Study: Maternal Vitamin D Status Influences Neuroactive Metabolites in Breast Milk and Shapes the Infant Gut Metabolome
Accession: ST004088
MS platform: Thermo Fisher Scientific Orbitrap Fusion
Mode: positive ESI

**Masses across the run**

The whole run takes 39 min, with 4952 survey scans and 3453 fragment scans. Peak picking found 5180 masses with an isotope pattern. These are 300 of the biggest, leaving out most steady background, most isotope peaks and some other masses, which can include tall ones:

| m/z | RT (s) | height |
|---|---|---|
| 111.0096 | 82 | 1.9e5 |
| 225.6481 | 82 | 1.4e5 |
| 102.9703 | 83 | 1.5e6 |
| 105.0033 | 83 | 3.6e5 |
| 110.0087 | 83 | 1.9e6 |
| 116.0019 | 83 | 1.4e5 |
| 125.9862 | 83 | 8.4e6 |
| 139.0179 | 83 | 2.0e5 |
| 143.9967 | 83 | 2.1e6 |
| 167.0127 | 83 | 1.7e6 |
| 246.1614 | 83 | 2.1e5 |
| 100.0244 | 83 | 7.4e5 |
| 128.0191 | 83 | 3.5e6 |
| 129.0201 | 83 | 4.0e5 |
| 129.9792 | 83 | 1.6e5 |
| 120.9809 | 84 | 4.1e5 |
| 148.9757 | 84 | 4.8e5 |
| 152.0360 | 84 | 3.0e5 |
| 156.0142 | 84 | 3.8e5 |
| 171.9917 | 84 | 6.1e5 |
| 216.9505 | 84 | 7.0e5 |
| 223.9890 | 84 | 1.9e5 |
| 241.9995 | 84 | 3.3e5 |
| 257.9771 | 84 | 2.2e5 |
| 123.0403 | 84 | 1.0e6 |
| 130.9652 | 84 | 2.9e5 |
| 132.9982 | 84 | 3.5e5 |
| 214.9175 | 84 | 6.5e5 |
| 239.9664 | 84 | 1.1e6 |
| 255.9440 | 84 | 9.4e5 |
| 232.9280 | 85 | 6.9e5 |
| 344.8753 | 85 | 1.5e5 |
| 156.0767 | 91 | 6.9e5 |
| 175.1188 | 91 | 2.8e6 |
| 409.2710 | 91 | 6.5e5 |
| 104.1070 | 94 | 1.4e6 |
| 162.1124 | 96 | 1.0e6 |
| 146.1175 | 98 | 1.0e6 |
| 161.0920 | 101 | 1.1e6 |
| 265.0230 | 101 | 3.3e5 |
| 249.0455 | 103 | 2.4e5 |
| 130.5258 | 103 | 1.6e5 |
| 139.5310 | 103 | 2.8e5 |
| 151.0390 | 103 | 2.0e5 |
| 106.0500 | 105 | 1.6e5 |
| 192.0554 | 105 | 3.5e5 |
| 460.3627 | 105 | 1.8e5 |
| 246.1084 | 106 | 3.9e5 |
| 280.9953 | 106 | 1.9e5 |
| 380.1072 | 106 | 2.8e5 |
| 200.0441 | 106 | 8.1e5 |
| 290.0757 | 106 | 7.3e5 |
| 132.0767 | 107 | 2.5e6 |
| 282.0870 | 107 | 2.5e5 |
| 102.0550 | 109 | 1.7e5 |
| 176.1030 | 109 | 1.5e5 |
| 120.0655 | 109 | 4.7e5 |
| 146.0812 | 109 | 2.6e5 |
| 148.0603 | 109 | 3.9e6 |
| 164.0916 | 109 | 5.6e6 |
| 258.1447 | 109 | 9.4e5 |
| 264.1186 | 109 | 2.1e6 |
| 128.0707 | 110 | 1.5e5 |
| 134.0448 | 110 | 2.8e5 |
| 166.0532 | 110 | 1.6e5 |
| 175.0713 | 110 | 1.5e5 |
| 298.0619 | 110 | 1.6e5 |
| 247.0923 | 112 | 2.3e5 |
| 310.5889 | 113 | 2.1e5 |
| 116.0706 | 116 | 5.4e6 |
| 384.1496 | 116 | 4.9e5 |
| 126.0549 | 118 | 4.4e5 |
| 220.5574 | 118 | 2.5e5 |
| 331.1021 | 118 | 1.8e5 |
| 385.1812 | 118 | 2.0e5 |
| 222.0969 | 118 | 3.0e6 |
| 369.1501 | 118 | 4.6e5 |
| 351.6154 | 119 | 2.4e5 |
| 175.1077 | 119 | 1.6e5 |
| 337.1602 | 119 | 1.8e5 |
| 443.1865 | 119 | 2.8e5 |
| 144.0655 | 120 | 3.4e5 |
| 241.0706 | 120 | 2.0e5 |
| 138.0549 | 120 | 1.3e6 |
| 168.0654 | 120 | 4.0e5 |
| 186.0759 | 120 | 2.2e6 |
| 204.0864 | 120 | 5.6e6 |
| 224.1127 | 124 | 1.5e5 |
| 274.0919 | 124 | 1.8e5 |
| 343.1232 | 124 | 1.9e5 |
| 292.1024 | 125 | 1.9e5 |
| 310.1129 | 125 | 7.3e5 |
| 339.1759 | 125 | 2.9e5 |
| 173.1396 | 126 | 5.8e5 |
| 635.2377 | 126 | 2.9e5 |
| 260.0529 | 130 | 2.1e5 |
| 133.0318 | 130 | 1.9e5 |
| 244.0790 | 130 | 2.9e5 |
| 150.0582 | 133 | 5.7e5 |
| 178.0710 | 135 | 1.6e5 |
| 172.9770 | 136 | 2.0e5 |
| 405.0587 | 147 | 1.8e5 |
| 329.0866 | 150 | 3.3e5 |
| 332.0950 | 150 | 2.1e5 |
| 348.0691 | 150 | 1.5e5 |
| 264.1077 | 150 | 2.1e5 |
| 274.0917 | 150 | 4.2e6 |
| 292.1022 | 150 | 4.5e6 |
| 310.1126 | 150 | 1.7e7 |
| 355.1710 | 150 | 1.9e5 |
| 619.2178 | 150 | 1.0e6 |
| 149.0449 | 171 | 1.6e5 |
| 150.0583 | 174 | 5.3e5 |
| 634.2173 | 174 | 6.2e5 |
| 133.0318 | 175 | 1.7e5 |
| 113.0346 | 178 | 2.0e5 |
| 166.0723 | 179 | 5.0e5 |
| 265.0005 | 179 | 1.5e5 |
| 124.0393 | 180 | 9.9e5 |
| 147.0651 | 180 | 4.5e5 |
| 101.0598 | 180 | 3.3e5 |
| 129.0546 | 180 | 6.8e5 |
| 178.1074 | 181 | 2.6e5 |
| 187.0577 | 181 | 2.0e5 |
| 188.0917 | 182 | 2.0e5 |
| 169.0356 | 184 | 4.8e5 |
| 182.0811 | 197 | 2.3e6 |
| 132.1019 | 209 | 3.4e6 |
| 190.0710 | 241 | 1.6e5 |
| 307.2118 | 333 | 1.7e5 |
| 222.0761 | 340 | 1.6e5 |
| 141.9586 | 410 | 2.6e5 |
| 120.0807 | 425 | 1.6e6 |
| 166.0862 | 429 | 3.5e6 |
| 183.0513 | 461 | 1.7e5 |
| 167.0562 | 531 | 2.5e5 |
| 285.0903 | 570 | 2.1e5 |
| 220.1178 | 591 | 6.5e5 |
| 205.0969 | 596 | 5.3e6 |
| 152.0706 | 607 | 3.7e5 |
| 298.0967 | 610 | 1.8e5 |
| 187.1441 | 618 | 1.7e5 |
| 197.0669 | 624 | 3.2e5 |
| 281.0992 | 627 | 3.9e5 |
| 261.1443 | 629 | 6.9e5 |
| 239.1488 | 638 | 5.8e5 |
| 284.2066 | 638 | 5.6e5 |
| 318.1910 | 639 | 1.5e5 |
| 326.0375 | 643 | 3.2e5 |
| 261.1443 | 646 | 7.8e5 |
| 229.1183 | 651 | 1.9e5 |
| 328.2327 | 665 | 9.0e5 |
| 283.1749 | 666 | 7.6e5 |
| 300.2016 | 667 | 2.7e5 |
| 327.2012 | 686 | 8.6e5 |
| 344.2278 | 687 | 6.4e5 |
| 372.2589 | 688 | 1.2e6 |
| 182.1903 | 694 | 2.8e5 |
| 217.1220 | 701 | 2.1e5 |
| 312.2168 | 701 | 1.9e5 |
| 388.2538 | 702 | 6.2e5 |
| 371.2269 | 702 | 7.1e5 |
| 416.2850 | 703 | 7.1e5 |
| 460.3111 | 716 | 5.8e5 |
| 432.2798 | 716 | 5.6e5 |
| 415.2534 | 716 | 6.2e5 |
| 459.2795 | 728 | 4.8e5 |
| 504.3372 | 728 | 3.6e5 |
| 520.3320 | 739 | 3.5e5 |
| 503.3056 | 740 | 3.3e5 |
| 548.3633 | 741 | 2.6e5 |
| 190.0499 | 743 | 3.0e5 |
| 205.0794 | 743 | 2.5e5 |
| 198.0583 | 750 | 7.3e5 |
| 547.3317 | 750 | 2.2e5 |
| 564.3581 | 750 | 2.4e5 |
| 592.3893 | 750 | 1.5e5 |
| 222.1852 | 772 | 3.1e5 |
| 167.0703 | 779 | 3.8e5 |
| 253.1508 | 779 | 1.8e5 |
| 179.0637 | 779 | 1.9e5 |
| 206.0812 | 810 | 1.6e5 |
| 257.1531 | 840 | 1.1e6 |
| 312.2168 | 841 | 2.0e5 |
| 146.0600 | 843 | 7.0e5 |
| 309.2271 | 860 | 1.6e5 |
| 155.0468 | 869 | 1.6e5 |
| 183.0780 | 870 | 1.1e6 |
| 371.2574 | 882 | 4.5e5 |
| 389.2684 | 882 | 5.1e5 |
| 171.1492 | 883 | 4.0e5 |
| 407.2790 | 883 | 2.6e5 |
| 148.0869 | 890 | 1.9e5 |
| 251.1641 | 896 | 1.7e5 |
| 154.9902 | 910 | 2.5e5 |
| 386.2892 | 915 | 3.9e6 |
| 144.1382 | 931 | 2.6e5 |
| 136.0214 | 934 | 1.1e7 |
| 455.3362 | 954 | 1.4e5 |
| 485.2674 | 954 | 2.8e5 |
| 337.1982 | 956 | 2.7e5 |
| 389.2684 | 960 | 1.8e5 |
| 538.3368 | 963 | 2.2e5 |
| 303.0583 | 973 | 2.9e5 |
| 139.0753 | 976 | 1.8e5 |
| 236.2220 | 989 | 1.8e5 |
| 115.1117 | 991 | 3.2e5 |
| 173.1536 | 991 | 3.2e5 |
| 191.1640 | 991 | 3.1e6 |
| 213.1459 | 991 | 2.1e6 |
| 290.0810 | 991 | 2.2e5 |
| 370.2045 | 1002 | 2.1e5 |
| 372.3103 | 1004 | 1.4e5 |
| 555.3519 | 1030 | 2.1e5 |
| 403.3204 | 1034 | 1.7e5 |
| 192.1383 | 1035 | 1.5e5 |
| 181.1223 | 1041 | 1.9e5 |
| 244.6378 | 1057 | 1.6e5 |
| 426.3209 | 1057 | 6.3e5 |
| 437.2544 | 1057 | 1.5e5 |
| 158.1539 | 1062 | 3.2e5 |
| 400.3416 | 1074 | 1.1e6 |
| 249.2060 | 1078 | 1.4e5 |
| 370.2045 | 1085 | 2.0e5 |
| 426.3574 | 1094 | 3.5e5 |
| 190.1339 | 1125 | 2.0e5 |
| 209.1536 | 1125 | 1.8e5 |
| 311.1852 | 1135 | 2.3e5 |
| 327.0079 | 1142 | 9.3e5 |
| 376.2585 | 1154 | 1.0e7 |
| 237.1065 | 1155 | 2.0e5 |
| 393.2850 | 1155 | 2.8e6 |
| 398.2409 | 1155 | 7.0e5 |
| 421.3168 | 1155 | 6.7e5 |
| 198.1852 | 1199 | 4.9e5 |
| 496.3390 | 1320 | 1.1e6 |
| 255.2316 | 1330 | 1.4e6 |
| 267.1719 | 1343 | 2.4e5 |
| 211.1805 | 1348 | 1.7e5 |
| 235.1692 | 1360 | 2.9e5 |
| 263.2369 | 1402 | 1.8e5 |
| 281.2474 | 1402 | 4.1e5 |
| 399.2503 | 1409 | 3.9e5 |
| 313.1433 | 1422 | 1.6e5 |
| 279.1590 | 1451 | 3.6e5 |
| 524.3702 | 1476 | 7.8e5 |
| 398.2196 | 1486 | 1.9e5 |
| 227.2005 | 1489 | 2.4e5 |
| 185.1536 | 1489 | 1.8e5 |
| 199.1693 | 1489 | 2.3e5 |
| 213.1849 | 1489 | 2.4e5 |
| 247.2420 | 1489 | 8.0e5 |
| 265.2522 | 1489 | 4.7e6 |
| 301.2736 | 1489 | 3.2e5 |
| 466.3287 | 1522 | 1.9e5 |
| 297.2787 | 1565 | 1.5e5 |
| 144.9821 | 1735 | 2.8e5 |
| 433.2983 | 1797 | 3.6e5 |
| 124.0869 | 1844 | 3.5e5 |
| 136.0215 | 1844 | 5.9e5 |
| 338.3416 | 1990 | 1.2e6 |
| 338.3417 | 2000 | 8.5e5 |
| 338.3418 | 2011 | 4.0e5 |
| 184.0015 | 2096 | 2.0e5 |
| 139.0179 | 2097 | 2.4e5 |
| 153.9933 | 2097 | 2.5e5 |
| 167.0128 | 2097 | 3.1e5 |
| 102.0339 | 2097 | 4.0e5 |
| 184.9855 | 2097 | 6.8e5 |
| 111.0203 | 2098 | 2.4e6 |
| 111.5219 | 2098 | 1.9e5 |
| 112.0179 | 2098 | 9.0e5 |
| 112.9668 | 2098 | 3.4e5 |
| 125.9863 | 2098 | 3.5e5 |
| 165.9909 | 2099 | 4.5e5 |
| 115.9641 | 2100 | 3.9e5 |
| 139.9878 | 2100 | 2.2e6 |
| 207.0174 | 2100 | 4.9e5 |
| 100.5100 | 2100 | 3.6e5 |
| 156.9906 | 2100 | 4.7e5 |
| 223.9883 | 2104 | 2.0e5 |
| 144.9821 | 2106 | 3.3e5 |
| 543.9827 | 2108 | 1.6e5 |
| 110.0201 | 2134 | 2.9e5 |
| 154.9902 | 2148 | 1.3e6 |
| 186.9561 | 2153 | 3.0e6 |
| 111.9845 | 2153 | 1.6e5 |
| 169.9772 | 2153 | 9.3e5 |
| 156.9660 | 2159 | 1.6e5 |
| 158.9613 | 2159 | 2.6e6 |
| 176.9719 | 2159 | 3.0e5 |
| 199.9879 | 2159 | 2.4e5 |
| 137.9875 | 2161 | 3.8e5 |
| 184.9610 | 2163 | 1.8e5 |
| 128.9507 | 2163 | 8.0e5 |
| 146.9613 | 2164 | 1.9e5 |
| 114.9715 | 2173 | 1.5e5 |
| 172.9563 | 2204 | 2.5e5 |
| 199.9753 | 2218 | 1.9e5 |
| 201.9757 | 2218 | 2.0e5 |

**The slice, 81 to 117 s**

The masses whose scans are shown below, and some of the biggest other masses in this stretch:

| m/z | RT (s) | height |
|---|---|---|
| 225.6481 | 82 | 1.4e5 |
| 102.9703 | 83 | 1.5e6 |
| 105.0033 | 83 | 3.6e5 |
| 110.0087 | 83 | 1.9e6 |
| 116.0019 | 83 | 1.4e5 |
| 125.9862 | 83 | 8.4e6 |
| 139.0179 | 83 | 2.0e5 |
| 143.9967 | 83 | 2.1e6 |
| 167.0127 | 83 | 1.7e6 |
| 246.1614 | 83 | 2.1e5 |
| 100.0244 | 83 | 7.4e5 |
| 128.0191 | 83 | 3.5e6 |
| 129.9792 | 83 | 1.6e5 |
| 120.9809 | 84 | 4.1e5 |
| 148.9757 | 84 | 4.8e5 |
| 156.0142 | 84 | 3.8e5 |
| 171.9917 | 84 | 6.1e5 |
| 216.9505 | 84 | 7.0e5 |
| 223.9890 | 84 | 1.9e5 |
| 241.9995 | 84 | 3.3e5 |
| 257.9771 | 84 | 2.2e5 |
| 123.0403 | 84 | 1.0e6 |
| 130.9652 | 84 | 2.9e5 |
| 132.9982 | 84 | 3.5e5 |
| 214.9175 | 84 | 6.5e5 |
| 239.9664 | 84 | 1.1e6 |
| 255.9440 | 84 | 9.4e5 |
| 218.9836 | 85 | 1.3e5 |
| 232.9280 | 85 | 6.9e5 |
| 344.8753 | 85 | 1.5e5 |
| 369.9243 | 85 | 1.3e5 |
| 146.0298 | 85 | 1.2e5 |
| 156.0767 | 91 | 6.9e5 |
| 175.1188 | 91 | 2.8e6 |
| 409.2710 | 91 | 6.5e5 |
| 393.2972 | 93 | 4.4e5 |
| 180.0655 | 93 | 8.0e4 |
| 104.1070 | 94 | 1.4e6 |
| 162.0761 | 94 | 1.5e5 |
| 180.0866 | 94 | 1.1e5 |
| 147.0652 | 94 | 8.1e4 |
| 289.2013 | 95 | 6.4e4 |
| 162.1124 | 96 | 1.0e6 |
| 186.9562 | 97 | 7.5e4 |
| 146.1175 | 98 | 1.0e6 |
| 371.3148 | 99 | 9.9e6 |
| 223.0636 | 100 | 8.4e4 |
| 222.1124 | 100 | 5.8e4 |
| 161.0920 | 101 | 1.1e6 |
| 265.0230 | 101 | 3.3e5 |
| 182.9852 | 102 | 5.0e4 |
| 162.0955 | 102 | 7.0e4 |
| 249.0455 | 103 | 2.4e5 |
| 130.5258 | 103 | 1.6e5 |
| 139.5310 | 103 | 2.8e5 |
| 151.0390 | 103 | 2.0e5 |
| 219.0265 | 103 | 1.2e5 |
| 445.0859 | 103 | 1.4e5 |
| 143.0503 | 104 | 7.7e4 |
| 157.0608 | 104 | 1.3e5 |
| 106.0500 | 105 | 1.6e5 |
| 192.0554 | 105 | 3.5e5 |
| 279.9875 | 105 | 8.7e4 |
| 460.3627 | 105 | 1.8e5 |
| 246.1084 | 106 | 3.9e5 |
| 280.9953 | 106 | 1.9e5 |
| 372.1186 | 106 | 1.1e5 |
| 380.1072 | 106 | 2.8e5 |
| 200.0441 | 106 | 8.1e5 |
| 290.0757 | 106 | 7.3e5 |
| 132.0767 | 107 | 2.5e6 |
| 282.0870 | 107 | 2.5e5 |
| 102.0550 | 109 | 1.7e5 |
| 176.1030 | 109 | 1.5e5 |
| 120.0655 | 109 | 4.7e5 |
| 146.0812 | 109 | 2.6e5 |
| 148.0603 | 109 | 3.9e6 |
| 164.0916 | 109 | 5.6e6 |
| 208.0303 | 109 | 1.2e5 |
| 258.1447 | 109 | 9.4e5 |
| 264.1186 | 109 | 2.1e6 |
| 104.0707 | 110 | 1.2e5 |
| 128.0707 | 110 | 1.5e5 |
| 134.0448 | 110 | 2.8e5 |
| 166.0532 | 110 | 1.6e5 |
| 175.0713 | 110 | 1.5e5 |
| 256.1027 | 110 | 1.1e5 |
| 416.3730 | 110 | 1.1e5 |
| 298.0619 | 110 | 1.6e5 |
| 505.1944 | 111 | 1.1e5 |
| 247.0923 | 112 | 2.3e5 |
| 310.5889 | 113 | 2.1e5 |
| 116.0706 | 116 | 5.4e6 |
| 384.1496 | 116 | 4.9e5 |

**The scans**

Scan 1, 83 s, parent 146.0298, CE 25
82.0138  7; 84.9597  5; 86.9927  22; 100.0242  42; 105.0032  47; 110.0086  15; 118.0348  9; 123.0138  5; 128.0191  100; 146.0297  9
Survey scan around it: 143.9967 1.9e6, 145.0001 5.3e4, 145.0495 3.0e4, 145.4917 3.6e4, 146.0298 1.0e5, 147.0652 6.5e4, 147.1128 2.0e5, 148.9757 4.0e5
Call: Probably not a sample metabolite as such: magnesium adduct ion, MgC3H8NO4+. Estimated probability 0.95. The spectrum may be mixed.

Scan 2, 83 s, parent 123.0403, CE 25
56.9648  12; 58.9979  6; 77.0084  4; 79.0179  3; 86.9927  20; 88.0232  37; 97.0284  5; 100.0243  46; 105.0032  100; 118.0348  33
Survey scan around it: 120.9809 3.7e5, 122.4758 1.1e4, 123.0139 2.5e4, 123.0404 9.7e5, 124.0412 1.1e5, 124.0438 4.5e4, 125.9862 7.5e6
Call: Probably not a sample metabolite as such: magnesium adduct ion, MgC4H7N2O+. Estimated probability 0.85.

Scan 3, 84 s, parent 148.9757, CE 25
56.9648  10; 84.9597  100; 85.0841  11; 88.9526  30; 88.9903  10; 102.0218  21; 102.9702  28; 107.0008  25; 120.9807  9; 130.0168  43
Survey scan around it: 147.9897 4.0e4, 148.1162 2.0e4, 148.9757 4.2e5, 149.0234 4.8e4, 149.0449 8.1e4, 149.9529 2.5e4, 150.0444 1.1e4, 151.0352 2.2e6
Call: Precursor loses CH2O2 to 102.9702, CH2O2 + H2O to 84.9597. No formula scored well. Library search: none.

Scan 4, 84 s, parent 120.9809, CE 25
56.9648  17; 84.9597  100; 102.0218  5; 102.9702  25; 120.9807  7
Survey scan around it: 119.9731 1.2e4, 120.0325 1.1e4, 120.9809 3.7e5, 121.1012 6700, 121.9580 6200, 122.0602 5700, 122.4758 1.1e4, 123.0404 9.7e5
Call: Likely inorganic or metal-containing ion. Estimated probability 0.80.

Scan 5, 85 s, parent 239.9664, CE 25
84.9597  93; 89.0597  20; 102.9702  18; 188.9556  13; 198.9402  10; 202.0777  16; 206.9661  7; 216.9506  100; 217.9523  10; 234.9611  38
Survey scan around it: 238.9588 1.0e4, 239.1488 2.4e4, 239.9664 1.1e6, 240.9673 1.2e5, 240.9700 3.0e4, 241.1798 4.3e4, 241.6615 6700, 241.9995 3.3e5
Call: Likely inorganic or metal-containing ion. Estimated probability 0.80.

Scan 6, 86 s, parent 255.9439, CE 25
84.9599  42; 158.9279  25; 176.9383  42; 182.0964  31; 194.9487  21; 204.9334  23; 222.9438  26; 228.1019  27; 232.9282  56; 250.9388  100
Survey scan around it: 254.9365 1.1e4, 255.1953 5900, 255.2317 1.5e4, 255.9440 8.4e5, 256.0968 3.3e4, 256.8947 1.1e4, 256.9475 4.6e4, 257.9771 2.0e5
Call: Likely inorganic or metal-containing ion. Estimated probability 0.80.

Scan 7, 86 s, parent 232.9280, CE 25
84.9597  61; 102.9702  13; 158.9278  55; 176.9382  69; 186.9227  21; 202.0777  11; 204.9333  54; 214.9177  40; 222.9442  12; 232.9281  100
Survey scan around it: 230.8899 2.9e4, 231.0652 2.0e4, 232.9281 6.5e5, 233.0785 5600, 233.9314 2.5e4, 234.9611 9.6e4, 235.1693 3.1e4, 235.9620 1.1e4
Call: Likely inorganic or metal-containing ion. Estimated probability 0.80.

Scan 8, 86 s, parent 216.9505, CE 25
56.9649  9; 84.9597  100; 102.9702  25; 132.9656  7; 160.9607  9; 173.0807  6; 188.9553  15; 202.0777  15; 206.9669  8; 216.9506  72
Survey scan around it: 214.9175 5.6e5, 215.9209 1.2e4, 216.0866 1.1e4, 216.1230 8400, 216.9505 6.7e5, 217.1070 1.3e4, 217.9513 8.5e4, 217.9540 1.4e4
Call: Likely inorganic or metal-containing ion. Estimated probability 0.80.

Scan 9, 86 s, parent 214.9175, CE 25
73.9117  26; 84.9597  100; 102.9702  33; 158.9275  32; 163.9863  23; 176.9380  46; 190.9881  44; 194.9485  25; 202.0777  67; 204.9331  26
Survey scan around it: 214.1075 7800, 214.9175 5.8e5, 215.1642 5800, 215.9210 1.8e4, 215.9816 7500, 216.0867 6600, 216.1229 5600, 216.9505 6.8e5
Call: Likely inorganic or metal-containing ion. Estimated probability 0.65.

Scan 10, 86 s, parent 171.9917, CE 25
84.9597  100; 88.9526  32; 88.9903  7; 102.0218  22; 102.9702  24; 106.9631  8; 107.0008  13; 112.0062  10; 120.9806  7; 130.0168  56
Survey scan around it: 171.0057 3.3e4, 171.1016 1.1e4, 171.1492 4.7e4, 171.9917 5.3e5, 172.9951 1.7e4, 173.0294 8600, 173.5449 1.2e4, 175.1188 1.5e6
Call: No formula scored well. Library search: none.

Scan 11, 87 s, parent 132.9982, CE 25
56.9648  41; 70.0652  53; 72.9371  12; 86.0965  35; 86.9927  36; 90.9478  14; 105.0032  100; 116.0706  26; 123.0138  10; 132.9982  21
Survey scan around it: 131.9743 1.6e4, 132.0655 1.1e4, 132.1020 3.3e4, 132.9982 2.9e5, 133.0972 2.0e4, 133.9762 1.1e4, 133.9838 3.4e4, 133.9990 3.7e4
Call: Precursor loses CO to 105.0032, CH2O2 to 86.9927. No formula scored well. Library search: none.

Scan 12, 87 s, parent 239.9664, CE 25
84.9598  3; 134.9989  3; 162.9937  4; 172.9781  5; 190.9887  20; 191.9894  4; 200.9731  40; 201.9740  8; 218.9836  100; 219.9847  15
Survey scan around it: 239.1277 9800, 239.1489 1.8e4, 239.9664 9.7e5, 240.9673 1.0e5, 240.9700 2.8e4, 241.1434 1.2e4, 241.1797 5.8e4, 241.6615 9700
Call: Likely inorganic or metal-containing ion. Estimated probability 0.80.

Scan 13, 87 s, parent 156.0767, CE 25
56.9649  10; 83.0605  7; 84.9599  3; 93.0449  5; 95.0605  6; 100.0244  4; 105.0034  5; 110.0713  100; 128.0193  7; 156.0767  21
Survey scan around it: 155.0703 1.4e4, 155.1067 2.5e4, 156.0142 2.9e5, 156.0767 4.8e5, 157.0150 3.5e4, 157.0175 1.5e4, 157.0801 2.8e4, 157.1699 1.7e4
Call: C6H10N3O2+; most likely C6H9N3O2 as [M+H]+. No structure assigned. This scan alone may not settle the call. Estimated probability 0.74.
Peaks:
  156.0767: precursor
  110.0713: C5H8N3+ (CH2O2 lost)
  95.0605: C5H7N2+ (CH3NO2 lost)
  93.0449: C5H5N2+ (CH5NO2 lost)
  83.0605: C4H7N2+ (C2H3NO2 lost)
Ranked candidates for C6H9N3O2 [M+H]+:
  histidine, NC(Cc1c[nH]cn1)C(=O)O, p=0.29
  3-Imidazolyl-alanine, NC(Cc1ncc[nH]1)C(=O)O, p=0.05
  not listed, p=0.66

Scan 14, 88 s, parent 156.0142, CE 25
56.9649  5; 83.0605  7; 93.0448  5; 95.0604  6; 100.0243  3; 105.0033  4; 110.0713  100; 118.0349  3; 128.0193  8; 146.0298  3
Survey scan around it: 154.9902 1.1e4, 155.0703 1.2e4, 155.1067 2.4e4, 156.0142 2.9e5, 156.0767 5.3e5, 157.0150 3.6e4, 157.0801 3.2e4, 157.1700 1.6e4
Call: Probably not a sample metabolite as such: magnesium adduct ion, MgC4H6NO4+. Estimated probability 0.60. The spectrum may be mixed.

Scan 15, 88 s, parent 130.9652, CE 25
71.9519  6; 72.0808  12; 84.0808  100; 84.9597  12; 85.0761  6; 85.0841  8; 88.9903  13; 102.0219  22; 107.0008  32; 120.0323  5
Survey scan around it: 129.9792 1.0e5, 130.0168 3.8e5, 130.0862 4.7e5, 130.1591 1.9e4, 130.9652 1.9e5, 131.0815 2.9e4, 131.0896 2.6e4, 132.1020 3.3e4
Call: Precursor loses CH2O2 to 84.9597. No formula scored well. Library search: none.

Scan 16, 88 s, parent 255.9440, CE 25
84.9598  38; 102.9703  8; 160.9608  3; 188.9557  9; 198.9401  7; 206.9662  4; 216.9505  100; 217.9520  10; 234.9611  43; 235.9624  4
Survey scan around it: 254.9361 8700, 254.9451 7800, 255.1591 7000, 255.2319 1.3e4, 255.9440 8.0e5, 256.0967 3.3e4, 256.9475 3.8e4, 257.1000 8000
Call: Likely inorganic or metal-containing ion. Estimated probability 0.80.

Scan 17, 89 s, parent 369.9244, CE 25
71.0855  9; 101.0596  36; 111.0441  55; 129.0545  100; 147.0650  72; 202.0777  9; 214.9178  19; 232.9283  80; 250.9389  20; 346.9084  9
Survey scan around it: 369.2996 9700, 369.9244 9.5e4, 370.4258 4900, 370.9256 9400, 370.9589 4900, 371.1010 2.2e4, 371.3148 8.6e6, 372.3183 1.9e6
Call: Small ions: 129.0545 C6H9O3+, 111.0441 C6H7O2+, 101.0596 C5H9O2+, 71.0855 C5H11+. No formula scored well. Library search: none.

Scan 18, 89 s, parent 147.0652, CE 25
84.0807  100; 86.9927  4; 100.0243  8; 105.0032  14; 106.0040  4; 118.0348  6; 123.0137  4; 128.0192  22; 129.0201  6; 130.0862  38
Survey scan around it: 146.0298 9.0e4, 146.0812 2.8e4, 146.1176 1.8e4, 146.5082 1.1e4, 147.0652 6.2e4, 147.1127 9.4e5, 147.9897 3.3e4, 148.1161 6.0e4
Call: Small ions: 84.0807 C5H10N+. Possible markers: 84.0807 (lysine or pipecolate immonium). No formula scored well. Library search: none. The spectrum may be mixed.

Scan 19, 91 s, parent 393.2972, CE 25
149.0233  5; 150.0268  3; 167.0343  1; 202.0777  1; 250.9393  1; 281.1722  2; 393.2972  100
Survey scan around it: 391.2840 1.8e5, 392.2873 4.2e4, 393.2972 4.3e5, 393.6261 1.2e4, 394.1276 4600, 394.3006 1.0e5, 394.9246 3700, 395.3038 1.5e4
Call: Ion formula C22H42NaO4+; adduct and structure open.

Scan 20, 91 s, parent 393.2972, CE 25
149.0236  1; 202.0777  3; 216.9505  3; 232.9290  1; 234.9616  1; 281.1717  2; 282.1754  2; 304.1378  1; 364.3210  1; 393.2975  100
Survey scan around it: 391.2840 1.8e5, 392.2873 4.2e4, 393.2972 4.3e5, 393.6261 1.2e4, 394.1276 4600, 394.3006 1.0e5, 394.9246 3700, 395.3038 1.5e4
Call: Best ion formula, uncertain: C22H42NaO4+.

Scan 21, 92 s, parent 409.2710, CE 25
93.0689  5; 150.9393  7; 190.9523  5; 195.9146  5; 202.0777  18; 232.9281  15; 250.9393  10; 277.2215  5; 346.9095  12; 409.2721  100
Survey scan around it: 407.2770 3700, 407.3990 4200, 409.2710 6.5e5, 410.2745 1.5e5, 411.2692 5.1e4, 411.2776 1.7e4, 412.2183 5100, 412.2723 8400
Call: Ion formula C22H42KO4+; adduct and structure open. This ion alone may not settle the call.

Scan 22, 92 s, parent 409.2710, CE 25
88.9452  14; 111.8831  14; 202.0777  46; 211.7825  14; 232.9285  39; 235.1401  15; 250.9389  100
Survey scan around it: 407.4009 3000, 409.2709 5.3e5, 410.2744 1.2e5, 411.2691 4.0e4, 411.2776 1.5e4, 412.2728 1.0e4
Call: Ion formula C22H42KO4+; adduct and structure open. This ion alone may not settle the call. Much of the strong signal is not assigned to this ion.

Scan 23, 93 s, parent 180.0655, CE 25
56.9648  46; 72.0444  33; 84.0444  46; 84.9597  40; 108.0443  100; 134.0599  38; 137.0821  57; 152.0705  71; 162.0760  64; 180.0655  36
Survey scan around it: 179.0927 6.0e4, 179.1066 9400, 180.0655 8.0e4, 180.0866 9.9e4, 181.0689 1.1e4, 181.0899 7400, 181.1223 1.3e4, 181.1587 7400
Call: Best ion formula, uncertain: C9H10NO3+. Estimated probability 0.84. The spectrum may be mixed.
Peaks:
  180.0655: precursor
  152.0705: C8H10NO2+ (CO lost)
  134.0599: C8H8NO+ (CH2O2 lost)
  108.0443: C6H6NO+ (C3H4O2 lost)
  84.0444: C4H6NO+ (C5H4O2 lost)
  72.0444: C3H6NO+
Ranked candidates for C9H9NO3 [M+H]+:
  Adrenochrome, CN1CC(O)C2=CC(=O)C(=O)C=C21, p=0.34
  6-(1,3-dioxolan-2-yl)pyridine-3-carbaldehyde, O=Cc1ccc(C2OCCO2)nc1, p=0.03
  not listed, p=0.63

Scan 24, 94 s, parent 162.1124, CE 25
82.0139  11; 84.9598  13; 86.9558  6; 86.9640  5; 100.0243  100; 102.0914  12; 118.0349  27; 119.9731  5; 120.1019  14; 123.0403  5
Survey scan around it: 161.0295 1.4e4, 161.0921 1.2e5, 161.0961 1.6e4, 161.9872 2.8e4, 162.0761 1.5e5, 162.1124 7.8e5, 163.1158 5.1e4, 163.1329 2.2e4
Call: Best ion formula, uncertain: C7H16NO3+. Much of the strong signal is not assigned to this ion.

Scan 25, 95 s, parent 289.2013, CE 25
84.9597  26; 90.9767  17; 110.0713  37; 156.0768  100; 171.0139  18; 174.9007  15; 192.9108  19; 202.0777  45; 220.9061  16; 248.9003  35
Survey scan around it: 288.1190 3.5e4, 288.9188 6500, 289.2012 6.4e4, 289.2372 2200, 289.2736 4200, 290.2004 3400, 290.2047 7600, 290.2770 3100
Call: Small ions: 110.0713 C5H8N3+. Possible markers: 110.0713 (histidine immonium). No formula scored well. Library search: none.

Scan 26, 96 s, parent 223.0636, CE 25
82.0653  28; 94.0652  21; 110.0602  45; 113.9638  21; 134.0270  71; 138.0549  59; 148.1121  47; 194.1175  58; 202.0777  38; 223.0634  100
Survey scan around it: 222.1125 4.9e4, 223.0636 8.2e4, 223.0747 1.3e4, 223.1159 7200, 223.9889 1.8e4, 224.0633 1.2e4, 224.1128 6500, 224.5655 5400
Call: Small ions: 110.0602 C6H8NO+, 94.0652 C6H8N+, 82.0653 C5H8N+. No formula scored well. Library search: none.

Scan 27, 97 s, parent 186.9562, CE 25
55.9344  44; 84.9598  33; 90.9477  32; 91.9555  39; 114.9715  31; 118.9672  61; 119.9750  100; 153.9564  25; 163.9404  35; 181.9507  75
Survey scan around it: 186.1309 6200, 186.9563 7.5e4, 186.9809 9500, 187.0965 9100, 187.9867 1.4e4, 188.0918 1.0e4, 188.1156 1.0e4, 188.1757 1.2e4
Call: Likely inorganic or metal-containing ion. Estimated probability 0.80.

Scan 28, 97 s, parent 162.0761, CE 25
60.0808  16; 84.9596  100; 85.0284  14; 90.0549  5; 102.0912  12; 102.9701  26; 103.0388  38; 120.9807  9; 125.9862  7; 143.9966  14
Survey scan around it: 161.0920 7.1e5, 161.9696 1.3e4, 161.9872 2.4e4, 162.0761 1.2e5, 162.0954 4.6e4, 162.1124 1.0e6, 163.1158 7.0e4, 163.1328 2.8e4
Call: Best ion formula, uncertain: C6H12NO4+. The spectrum may be mixed.

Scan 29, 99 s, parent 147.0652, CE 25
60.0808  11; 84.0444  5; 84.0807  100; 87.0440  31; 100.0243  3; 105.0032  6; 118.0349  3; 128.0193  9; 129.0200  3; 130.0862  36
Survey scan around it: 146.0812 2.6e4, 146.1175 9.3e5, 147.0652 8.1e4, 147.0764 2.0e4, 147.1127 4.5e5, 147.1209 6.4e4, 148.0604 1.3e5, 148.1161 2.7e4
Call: Precursor loses C2H4O2 to 87.0440. Small ions: 87.0440 C4H7O2+, 84.0807 C5H10N+, 84.0444 C4H6NO+. Possible markers: 84.0807 (lysine or pipecolate immonium). No formula scored well. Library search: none. The spectrum may be mixed.

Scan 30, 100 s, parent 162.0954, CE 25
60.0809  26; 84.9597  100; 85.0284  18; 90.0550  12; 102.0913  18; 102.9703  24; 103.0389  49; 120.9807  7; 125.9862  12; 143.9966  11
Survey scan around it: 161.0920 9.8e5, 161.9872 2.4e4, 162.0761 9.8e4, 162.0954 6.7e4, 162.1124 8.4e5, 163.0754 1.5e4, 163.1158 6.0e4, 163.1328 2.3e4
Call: Ion formula C6H13N2O3+; adduct and structure open. The selected precursor is its M+1 isotope peak. The spectrum may be mixed.

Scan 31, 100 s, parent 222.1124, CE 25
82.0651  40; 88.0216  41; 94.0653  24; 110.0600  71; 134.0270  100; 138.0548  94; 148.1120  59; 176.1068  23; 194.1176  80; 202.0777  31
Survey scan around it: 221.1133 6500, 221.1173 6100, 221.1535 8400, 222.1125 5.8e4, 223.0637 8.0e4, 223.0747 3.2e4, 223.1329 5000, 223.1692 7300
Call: Ion formula C12H16NO3+; adduct and structure open. Estimated probability 0.93.
Peaks:
  194.1176: C11H16NO2+ (CO lost)
  176.1068: C11H14NO+ (CH2O2 lost)
  148.1120: C10H14N+ (C2H2O3 lost)
  138.0548: C7H8NO2+ (C5H8O lost)
  110.0600: C6H8NO+
  94.0653: C6H8N+
  82.0651: C5H8N+

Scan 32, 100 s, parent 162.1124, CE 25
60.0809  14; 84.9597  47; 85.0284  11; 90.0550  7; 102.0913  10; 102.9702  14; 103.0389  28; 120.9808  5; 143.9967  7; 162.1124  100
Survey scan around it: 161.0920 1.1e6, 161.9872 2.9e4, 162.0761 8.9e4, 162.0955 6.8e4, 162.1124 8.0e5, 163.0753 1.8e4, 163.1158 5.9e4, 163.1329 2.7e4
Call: Ion formula C7H16NO3+; adduct and structure open.

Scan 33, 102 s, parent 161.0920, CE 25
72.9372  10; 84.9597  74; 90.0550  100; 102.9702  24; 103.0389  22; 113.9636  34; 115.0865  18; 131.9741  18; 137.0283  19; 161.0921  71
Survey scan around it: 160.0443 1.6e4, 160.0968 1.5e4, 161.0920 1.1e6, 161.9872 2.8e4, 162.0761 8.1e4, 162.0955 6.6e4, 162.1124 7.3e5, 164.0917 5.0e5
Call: C6H13N2O3+; most likely C6H12N2O3 as [M+H]+. No structure assigned.

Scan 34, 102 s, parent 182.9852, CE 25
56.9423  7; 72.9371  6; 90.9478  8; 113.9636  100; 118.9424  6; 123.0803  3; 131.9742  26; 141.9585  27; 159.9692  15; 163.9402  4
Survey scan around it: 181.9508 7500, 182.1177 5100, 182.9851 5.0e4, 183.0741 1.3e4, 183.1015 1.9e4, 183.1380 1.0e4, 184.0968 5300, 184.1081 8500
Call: Likely inorganic or metal-containing ion. Estimated probability 0.80. The spectrum may be mixed.

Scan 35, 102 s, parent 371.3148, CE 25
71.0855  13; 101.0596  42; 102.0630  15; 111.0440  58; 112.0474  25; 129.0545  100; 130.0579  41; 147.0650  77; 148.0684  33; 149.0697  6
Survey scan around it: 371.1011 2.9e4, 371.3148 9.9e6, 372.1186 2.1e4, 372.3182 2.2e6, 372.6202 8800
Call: Tentatively Di(2-ethylhexyl) adipate, CCCCC(CC)COC(=O)CCCCC(=O)OCC(CC)CCCC (C22H42O4, [M+H]+). Estimated probability 0.69. Class: Fatty Acyls.
Peaks:
  147.0650: C6H11O4+
  129.0545: C6H9O3+
  111.0440: C6H7O2+
  101.0596: C5H9O2+
  71.0855: C5H11+
Ranked candidates for C22H42O4 [M+H]+:
  Di(2-ethylhexyl) adipate, CCCCC(CC)COC(=O)CCCCC(=O)OCC(CC)CCCC, p=0.69
  not listed, p=0.31

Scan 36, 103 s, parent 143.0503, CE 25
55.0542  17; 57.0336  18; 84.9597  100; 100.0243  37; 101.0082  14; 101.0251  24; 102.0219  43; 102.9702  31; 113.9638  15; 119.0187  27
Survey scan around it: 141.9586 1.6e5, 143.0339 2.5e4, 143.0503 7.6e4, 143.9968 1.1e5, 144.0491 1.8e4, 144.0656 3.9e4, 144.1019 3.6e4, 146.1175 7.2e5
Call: No formula scored well. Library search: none. The spectrum may be mixed.

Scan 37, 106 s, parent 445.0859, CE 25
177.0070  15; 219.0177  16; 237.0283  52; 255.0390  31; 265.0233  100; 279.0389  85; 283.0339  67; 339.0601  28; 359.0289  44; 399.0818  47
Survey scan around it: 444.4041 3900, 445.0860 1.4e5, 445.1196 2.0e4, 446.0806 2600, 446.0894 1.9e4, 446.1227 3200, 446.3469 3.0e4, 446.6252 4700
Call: Precursor loses CH2O2 to 399.0818, C6H10O5 to 283.0339, C6H12O6 to 265.0233. No formula scored well. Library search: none.

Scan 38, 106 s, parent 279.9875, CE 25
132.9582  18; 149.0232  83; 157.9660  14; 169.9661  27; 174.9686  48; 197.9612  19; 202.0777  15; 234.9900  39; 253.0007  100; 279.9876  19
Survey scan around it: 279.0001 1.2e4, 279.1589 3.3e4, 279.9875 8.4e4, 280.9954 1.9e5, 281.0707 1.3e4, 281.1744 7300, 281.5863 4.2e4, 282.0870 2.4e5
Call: Likely inorganic or metal-containing ion. Estimated probability 0.80.

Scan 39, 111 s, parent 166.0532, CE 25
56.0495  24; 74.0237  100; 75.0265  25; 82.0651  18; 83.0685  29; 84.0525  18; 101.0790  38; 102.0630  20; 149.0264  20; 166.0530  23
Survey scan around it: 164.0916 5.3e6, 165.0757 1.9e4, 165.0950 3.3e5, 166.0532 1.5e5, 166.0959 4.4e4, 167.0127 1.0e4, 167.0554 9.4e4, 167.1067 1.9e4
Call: Precursor loses NH3 to 149.0264. Small ions: 74.0237 C2H4NO2+, 56.0495 C3H6N+. No formula scored well. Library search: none.

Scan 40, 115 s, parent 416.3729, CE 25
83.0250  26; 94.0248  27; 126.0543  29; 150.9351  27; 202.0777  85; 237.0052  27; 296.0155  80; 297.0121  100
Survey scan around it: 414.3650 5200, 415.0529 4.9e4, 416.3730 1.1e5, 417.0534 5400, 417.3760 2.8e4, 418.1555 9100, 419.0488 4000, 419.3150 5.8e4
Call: Ion formula C24H50NO4+; adduct and structure open. This scan alone may not settle the call. Much of the strong signal is not assigned to this ion.

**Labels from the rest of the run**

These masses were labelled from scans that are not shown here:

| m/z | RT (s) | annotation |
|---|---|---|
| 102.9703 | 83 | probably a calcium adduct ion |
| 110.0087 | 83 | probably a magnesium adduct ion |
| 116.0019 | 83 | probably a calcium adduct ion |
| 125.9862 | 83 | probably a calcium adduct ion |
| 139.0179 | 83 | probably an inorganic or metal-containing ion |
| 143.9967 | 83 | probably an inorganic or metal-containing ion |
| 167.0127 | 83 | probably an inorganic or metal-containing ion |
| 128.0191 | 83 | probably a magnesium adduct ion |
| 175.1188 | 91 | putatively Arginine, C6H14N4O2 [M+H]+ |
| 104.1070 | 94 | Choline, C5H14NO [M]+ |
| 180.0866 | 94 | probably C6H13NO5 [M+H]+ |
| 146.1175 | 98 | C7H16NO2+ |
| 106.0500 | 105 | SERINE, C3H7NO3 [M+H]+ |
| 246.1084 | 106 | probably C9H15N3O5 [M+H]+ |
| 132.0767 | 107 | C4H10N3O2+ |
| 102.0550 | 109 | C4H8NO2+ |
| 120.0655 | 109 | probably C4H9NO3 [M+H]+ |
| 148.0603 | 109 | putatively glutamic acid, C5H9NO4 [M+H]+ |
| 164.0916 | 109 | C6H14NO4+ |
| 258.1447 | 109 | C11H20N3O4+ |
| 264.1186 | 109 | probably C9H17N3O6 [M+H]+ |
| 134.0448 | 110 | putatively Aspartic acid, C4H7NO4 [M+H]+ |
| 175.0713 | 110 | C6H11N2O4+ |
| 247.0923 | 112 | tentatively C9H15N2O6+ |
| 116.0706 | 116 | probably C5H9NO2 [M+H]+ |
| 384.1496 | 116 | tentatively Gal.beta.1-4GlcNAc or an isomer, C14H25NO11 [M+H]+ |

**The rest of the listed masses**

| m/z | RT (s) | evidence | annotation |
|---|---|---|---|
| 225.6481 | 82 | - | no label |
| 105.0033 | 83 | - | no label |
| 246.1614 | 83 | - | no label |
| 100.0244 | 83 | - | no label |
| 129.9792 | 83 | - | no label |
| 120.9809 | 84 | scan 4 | probably an inorganic or metal-containing ion |
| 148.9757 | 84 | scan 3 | no label |
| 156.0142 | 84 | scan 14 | probably a magnesium adduct ion |
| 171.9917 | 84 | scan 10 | no label |
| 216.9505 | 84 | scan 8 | probably an inorganic or metal-containing ion |
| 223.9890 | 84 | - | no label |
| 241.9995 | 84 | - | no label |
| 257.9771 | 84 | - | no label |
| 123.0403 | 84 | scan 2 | probably a magnesium adduct ion |
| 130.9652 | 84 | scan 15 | no label |
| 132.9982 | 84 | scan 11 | no label |
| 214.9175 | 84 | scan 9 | probably an inorganic or metal-containing ion |
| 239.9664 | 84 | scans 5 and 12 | probably an inorganic or metal-containing ion |
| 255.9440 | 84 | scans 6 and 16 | probably an inorganic or metal-containing ion |
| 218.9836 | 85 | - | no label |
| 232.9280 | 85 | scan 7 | probably an inorganic or metal-containing ion |
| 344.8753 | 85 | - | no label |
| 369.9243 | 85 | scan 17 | no label |
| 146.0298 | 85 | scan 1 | probably a magnesium adduct ion |
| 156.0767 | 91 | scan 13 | probably C6H9N3O2 [M+H]+ |
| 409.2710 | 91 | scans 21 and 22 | probably C22H42KO4+ |
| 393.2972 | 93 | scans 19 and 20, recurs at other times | probably C22H42NaO4+ (perhaps background, or a peak's tail) |
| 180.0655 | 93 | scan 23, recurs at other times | tentatively C9H10NO3+ (the spectrum may be mixed) (perhaps background, or a peak's tail) |
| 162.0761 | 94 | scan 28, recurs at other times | tentatively C6H12NO4+ (the spectrum may be mixed) (perhaps background, or a peak's tail) |
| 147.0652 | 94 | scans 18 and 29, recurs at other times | no label (perhaps background, or a peak's tail) |
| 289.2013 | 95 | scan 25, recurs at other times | no label (perhaps background, or a peak's tail) |
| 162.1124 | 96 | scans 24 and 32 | tentatively C7H16NO3+ (the spectrum may be mixed) |
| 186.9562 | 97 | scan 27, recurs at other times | probably an inorganic or metal-containing ion (perhaps background, or a peak's tail) |
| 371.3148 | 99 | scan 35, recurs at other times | tentatively Di(2-ethylhexyl) adipate, C22H42O4 [M+H]+, usually a lab contaminant (perhaps background, or a peak's tail) |
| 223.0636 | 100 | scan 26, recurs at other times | no label (perhaps background, or a peak's tail) |
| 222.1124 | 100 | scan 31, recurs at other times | C12H16NO3+ (perhaps background, or a peak's tail) |
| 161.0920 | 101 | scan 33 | probably C6H12N2O3 [M+H]+ |
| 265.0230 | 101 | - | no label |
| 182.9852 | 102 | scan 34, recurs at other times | probably an inorganic or metal-containing ion (perhaps background, or a peak's tail) |
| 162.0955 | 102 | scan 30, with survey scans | probably an isotope peak of 161.0920 |
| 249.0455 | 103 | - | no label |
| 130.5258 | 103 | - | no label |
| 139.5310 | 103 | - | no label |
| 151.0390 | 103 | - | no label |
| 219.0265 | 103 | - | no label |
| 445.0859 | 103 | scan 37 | no label |
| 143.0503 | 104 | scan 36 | no label |
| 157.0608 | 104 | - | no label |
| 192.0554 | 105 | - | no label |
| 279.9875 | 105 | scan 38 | probably an inorganic or metal-containing ion |
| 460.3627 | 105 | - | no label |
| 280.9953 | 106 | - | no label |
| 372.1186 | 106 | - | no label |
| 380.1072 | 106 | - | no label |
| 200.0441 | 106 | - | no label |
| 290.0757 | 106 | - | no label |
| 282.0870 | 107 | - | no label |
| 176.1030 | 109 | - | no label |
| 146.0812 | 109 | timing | probably [M+H-H2O]+ of the molecule that gives 164.0916 (C6H13NO4) |
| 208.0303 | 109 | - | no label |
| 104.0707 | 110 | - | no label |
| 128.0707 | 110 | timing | probably [M+H-2H2O]+ of the molecule that gives 164.0916 (C6H13NO4) |
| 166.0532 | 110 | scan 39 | no label |
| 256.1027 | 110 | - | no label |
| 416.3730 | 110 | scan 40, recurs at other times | probably C24H50NO4+ (the spectrum may be mixed) (perhaps background, or a peak's tail) |
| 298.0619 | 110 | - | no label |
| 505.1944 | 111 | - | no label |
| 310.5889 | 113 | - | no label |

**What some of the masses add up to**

- At 109 s, 3 masses probably come from one molecule, C6H13NO4: 164.0916 [M+H]+, 146.0812 [M+H-H2O]+ and 128.0707 [M+H-2H2O]+.